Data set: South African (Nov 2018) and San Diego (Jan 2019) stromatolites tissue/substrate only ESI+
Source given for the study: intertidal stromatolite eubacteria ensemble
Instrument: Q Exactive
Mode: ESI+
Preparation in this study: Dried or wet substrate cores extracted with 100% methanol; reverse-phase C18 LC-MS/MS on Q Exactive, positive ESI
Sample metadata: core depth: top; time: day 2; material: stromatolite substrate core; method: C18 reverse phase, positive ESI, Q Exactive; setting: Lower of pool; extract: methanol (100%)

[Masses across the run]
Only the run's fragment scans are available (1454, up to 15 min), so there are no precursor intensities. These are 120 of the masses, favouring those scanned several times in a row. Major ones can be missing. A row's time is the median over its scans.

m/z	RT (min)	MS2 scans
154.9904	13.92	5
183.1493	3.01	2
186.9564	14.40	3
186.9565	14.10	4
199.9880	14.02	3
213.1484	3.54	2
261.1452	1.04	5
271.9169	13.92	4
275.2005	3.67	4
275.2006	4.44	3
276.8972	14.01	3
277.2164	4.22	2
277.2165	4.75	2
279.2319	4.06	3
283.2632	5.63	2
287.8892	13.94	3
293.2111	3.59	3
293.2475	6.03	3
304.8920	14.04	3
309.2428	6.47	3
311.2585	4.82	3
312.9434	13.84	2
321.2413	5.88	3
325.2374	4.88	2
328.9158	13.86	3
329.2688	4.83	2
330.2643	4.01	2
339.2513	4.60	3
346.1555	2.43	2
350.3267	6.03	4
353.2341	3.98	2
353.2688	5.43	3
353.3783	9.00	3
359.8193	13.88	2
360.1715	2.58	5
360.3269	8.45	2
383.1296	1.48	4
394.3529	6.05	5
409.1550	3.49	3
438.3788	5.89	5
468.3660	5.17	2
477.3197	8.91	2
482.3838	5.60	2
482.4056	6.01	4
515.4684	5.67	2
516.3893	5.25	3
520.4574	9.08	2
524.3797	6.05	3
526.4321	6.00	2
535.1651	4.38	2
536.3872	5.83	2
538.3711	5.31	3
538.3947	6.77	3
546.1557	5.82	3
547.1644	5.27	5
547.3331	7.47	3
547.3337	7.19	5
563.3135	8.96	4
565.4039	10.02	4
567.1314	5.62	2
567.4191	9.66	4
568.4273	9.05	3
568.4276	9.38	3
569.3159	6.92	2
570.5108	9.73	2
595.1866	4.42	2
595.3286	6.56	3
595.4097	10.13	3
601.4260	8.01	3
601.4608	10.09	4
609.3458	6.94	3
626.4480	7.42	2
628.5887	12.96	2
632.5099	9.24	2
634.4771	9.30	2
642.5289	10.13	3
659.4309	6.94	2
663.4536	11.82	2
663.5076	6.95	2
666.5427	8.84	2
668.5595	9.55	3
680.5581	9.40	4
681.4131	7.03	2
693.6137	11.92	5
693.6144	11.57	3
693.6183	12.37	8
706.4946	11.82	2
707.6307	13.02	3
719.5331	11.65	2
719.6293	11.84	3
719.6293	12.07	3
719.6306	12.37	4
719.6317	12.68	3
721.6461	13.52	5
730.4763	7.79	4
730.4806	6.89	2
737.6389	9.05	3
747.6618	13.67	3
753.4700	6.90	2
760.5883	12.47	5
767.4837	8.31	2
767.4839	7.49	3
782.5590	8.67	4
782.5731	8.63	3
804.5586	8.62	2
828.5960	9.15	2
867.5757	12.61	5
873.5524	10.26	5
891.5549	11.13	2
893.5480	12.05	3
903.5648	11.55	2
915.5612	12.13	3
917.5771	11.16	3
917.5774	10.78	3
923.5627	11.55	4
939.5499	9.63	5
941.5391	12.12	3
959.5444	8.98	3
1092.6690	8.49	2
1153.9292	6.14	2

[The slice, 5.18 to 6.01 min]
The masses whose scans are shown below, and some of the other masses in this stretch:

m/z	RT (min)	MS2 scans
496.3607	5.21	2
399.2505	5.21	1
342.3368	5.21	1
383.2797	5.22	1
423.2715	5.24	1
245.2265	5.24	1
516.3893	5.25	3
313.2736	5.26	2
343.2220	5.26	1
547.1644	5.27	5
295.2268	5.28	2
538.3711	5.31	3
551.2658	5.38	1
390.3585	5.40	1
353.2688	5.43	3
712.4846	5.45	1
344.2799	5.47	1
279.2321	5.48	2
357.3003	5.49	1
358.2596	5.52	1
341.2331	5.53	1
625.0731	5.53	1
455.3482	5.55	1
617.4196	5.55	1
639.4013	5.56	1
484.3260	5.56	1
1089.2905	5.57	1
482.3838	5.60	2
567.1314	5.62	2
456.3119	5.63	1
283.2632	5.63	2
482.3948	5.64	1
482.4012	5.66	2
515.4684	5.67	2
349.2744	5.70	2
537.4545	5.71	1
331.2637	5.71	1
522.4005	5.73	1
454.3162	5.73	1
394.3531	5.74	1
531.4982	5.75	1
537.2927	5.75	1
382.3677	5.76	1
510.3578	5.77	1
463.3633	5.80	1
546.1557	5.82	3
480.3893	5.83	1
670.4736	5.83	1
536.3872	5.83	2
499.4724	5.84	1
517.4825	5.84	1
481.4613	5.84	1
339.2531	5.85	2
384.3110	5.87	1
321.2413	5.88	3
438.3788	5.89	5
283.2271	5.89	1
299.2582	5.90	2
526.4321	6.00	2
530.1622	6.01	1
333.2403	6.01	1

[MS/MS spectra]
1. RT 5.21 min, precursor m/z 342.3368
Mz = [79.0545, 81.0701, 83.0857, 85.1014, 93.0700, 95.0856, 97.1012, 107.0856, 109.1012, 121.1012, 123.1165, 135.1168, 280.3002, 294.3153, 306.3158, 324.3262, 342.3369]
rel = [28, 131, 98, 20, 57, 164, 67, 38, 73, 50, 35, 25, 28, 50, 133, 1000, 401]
Ion C21H44NO2+, likely [M+H]+ of C21H43NO2; structure open.

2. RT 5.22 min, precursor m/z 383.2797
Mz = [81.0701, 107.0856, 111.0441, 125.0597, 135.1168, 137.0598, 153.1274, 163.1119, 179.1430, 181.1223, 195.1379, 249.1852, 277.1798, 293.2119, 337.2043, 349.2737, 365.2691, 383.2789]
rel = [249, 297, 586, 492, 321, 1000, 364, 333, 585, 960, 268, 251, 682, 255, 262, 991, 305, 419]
Ion formula C22H39O5+; adduct and structure open.

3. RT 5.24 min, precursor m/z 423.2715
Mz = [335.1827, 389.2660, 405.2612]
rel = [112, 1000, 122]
Tentative composition C22H40NaO6+.

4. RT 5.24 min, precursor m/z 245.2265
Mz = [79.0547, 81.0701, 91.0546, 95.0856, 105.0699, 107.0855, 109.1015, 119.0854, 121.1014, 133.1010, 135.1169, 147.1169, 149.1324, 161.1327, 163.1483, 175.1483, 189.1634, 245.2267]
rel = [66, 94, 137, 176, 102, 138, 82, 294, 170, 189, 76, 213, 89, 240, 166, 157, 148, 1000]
Ion formula C18H29+; adduct and structure open.

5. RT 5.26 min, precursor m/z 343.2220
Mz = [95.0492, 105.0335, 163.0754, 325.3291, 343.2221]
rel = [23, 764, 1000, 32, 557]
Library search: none. Candidate ion formulas, none certain: C17H31N2O5+, score 0.24.

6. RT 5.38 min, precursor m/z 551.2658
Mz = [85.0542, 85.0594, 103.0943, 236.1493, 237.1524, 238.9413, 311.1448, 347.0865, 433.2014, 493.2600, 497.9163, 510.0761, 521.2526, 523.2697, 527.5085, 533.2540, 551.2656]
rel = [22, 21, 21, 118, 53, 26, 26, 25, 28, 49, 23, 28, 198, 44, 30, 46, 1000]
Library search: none. Formula: undetermined. Neutral losses: H2O to 533.2540, CO to 523.2697.

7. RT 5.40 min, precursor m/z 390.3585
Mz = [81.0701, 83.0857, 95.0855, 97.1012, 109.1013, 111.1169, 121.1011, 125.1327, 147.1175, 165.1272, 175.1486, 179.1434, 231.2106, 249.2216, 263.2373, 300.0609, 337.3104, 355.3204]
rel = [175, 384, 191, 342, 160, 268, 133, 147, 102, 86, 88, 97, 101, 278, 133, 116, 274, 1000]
Ion C22H48NO4+, likely [M+NH4]+ of C22H44O4; structure open.
Structure candidates for C22H44O4 [M+NH4]+, most likely first: 13,14-dihydroxy-docosanoic acid, CCCCCCCCC(O)C(O)CCCCCCCCCCCC(=O)O 22%; 9,10-dihydroxydocosanoic acid, CCCCCCCCCCCCC(O)C(O)CCCCCCCC(=O)O 15%; 11,12-dihydroxydocosanoic acid, CCCCCCCCCCC(O)C(O)CCCCCCCCCC(=O)O 8%; 19,20-dihydroxydocosanoic acid, CCC(O)C(O)CCCCCCCCCCCCCCCCCC(=O)O 4%; butyl 9,10-dihydroxyoctadecanoate, CCCCCCCCC(O)C(O)CCCCCCCC(=O)OCCCC 3%; something else 48%

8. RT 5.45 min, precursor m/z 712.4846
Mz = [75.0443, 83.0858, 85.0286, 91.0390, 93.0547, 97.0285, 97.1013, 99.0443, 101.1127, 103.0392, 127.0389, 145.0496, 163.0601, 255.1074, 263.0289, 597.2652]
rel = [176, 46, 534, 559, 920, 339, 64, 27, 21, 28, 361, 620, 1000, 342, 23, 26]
Ion C35H70NO13+, likely [M+NH4]+ of C35H66O13; structure open.

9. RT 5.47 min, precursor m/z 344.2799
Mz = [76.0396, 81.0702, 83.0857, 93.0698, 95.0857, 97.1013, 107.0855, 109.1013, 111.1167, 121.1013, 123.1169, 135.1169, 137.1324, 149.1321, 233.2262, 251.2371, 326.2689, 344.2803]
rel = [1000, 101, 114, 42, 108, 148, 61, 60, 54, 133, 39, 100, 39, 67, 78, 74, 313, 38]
Ion formula C19H38NO4+; adduct and structure open. Class: Carboxylic acids and derivatives.

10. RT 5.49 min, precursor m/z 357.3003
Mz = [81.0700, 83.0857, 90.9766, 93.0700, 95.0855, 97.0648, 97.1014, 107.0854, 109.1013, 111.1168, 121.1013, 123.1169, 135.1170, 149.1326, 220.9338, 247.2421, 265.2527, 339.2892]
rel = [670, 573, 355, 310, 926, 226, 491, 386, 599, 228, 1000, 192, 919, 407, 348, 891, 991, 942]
Lipid MG 18:1 (C21H40O4, [M+H]+), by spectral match.

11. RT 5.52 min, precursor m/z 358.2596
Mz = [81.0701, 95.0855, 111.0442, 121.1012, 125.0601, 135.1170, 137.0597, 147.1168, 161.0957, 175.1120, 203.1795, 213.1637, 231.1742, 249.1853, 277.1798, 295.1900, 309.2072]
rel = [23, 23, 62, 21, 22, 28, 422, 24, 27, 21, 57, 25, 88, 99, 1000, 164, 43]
[M+NH4]+ of C19H32O5; a weak lead is COC(=O)CCCCCCCCCCC1(OC)OC(=O)C(C)=C1C or something close to it.
Structure candidates for C19H32O5 [M+NH4]+, most likely first: COC(=O)CCCCCCCCCCC1(OC)OC(=O)C(C)=C1C 36%; COC1(OC)CC(=O)C(CCCCCCCCCCO)=C(C)C1=O 4%; something else 60%

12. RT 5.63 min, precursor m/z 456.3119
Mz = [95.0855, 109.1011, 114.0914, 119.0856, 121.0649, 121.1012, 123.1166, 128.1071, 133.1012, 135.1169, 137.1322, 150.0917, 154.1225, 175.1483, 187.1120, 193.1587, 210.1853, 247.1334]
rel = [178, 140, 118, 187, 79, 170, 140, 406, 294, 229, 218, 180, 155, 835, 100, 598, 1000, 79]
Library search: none. Candidate ion formulas, none certain: C28H42NO4+, score 0.87. If right, neutral C28H41NO4, [M+H]+. By mass alone: 137.1322 C10H17+, 135.1169 C10H15+, 133.1012 C10H13+, 128.1071 C7H14NO+, 119.0856 C9H11+.

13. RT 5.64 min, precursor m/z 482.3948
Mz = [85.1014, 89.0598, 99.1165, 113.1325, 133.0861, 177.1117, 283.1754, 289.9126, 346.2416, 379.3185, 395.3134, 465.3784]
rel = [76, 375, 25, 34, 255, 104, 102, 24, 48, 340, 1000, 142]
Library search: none. Formula: undetermined. By mass alone: 133.0861 C6H13O3+, 89.0598 C4H9O2+, 85.1014 C6H13+. Commonly read as 133.0861 (polyethylene glycol unit), 89.0598 (polyethylene glycol unit), though other structures fit.

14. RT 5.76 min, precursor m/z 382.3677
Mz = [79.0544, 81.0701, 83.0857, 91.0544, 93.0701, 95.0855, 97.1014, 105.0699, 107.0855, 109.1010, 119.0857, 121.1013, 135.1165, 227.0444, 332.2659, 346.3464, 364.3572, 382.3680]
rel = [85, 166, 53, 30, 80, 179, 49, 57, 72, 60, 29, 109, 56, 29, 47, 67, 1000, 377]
Ion C24H48NO2+, likely [M+H]+ of C24H47NO2; structure open. Class: Fatty Acyls.

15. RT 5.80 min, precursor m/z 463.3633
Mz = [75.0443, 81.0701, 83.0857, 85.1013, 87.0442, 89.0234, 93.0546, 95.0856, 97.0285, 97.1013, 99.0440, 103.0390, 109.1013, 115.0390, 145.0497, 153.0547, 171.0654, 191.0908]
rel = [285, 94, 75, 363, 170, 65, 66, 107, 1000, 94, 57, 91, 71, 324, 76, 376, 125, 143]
Ion formula C25H51O7+; adduct and structure open.

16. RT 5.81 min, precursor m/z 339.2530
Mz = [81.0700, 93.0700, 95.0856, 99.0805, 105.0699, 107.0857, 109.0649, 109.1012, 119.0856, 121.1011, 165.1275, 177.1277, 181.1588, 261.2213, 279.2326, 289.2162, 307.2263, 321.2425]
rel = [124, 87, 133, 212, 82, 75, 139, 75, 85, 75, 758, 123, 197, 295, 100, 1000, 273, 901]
Ion C20H35O4+, likely [M+H]+ of C20H34O4; structure open.

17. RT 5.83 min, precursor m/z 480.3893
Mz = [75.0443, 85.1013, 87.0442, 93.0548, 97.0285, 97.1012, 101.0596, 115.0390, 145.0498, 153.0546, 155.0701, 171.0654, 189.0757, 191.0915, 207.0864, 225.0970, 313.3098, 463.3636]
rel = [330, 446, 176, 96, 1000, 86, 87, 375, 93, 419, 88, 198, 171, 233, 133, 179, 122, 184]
[M+NH4]+ of C25H50O7; a weak lead is sacrotride A, CCCCCCC(C)CCCCCCCCCOCC(O)COC1C(O)C(O)C(O)C1O or something close to it.
Structure candidates for C25H50O7 [M+NH4]+, most likely first: sacrotride A, CCCCCCC(C)CCCCCCCCCOCC(O)COC1C(O)C(O)C(O)C1O 39%; CC(C)CCCCCCCCCCCCCCOCC(O)COC1C(O)C(O)C(O)C1O 9%; something else 52%

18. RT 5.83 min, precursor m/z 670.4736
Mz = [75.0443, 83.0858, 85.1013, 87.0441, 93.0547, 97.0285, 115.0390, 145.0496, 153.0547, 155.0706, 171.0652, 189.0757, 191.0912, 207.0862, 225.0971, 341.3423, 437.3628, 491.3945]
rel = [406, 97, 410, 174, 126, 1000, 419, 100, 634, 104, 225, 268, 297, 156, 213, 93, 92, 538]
Ion C33H68NO12+, likely [M+NH4]+ of C33H64O12; structure open.

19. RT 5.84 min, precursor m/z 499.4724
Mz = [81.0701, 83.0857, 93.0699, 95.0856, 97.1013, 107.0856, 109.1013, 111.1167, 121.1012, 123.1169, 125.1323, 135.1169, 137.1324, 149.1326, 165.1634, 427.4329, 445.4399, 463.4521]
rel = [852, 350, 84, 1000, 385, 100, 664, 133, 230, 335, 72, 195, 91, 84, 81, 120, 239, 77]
Ion formula C31H63O4+; adduct and structure open.

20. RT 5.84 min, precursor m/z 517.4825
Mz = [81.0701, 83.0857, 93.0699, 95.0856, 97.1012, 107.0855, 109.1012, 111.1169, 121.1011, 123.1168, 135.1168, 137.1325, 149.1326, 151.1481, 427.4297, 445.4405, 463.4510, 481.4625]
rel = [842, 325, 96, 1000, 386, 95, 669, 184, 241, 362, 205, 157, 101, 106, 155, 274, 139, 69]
Ion C31H65O5+, likely [M+H]+ of C31H64O5; structure open. Class: Fatty Acyls.

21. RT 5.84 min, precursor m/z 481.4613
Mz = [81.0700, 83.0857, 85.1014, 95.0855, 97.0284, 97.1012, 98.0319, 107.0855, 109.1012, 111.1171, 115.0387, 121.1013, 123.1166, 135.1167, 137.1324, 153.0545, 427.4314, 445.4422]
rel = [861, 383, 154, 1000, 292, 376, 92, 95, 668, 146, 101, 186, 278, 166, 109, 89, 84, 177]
Elutes with scan 20, and the two masses fit one molecule, C31H64O5, as [M+H]+ there and [M+H-2H2O]+ here. That would make the ion C31H61O3+.
Structure candidates, most likely first: 19,27-dimethyl-28-oxononacosanoic acid, CC(=O)C(C)CCCCCCCC(C)CCCCCCCCCCCCCCCCCC(=O)O as [M+H]+ 6%; cyclohentriacontane-1,1,2,2-tetrol, OC1(O)CCCCCCCCCCCCCCCCCCCCCCCCCCCCCC1(O)O as [M+H-H2O]+ 4%; something else 90%

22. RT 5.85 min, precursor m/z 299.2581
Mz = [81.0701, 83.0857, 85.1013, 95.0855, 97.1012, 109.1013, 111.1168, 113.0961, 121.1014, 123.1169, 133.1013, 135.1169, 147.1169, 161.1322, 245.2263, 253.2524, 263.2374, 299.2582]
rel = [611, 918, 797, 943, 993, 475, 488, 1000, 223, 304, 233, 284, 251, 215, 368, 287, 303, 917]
Ion formula C18H35O3+; adduct and structure open.

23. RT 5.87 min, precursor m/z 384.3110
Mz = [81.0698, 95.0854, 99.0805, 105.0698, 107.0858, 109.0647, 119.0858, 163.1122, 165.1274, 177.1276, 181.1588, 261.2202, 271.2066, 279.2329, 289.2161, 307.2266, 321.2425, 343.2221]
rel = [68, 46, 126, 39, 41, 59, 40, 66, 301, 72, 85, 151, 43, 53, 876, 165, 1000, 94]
Ion C22H42NO4+, likely [M+NH4]+ of C22H38O4; structure open.

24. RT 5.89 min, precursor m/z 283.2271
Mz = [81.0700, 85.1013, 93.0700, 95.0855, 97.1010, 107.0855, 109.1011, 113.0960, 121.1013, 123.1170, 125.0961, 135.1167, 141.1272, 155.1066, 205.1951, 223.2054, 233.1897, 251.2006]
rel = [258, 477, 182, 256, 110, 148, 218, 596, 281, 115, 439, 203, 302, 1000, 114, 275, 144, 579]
Ion formula C17H31O3+; adduct and structure open.

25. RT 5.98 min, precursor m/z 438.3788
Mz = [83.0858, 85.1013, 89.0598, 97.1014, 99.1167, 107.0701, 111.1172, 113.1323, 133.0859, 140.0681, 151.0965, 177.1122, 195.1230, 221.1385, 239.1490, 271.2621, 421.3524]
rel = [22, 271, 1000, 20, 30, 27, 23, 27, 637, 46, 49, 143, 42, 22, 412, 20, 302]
Ion C23H52NO6+, likely [M+NH4]+ of C23H48O6; structure open. Class: Organooxygen compounds.

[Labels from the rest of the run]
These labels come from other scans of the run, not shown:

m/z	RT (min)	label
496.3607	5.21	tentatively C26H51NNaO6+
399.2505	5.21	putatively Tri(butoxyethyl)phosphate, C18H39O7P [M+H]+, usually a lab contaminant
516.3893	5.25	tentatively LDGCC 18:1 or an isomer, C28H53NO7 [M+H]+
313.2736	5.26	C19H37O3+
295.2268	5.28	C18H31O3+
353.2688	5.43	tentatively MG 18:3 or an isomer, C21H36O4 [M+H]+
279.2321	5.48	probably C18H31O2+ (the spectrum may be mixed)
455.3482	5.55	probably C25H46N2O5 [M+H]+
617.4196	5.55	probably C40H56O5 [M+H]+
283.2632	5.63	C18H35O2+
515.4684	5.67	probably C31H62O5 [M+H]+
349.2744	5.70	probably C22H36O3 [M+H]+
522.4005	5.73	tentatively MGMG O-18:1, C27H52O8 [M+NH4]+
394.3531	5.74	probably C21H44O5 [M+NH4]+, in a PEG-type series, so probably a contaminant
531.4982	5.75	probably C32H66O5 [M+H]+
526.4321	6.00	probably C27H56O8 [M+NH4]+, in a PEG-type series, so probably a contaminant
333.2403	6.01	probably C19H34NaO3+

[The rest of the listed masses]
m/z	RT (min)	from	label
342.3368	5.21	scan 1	probably C21H43NO2 [M+H]+
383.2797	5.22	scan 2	C22H39O5+
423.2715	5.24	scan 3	tentatively C22H40NaO6+
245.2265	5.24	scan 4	C18H29+
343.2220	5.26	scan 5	unknown
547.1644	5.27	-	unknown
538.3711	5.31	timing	probably [M+Na]+ of the molecule that gives 516.3893 (tentatively LDGCC 18:1 or an isomer)
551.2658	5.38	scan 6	unknown
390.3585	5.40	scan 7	probably C22H44O4 [M+NH4]+
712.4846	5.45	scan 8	probably C35H66O13 [M+NH4]+
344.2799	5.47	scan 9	C19H38NO4+
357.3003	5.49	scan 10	putatively MG 18:1, C21H40O4 [M+H]+
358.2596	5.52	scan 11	tentatively COC(=O)CCCCCCCCCCC1(OC)OC(=O)C(C)=C1C or an isomer, C19H32O5 [M+NH4]+
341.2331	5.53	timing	probably [M+H]+ of the molecule that gives 358.2596 (tentatively COC(=O)CCCCCCCCCCC1(OC)OC(=O)C(C)=C1C or an isomer)
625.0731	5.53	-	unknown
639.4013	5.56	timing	probably [M+Na]+ of the molecule that gives 617.4196 (C40H56O5)
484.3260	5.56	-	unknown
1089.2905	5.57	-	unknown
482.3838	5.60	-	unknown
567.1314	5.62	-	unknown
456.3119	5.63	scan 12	unknown
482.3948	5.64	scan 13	unknown
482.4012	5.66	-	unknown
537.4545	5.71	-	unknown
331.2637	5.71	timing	probably [M+H-H2O]+ of the molecule that gives 349.2744 (C22H36O3)
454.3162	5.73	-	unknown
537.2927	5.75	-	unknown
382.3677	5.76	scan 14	probably C24H47NO2 [M+H]+
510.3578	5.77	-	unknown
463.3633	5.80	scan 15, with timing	probably [M+H]+ of the molecule that gives 480.3893 (tentatively sacrotride A or an isomer)
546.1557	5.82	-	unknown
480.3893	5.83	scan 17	tentatively sacrotride A or an isomer, C25H50O7 [M+NH4]+
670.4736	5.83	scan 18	probably C33H64O12 [M+NH4]+
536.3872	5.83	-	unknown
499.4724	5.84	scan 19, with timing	probably [M+H-H2O]+ of the molecule that gives 517.4825 (C31H64O5)
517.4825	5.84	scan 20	probably C31H64O5 [M+H]+
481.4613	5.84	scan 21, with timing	probably [M+H-2H2O]+ of the molecule that gives 517.4825 (C31H64O5)
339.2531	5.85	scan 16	probably C20H34O4 [M+H]+
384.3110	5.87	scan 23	probably C22H38O4 [M+NH4]+
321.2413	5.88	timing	probably [M+H-H2O]+ of the molecule that gives 339.2531 (C20H34O4)
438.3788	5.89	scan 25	probably C23H48O6 [M+NH4]+, in a PEG-type series, so probably a contaminant
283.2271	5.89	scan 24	C17H31O3+
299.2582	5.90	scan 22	C18H35O3+
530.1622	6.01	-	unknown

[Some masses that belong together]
- At 5.25 min, 2 masses probably come from one molecule, tentatively LDGCC 18:1 or an isomer (C28H53NO7): 516.3893 [M+H]+ and 538.3711 [M+Na]+.
- At 5.52 min, 2 masses probably come from one molecule, tentatively COC(=O)CCCCCCCCCCC1(OC)OC(=O)C(C)=C1C or an isomer (C19H32O5): 358.2596 [M+NH4]+ and 341.2331 [M+H]+.
- At 5.55 min, 2 masses probably come from one molecule, C40H56O5: 617.4196 [M+H]+ and 639.4013 [M+Na]+.
- At 5.70 min, 2 masses probably come from one molecule, C22H36O3: 349.2744 [M+H]+ and 331.2637 [M+H-H2O]+.
- At 5.83 min, 2 masses probably come from one molecule, tentatively sacrotride A or an isomer (C25H50O7): 480.3893 [M+NH4]+ and 463.3633 [M+H]+.
- At 5.84 min, 3 masses probably come from one molecule, C31H64O5: 517.4825 [M+H]+, 499.4724 [M+H-H2O]+ and 481.4613 [M+H-2H2O]+.
- At 5.85 min, 2 masses probably come from one molecule, C20H34O4: 339.2531 [M+H]+ and 321.2413 [M+H-H2O]+.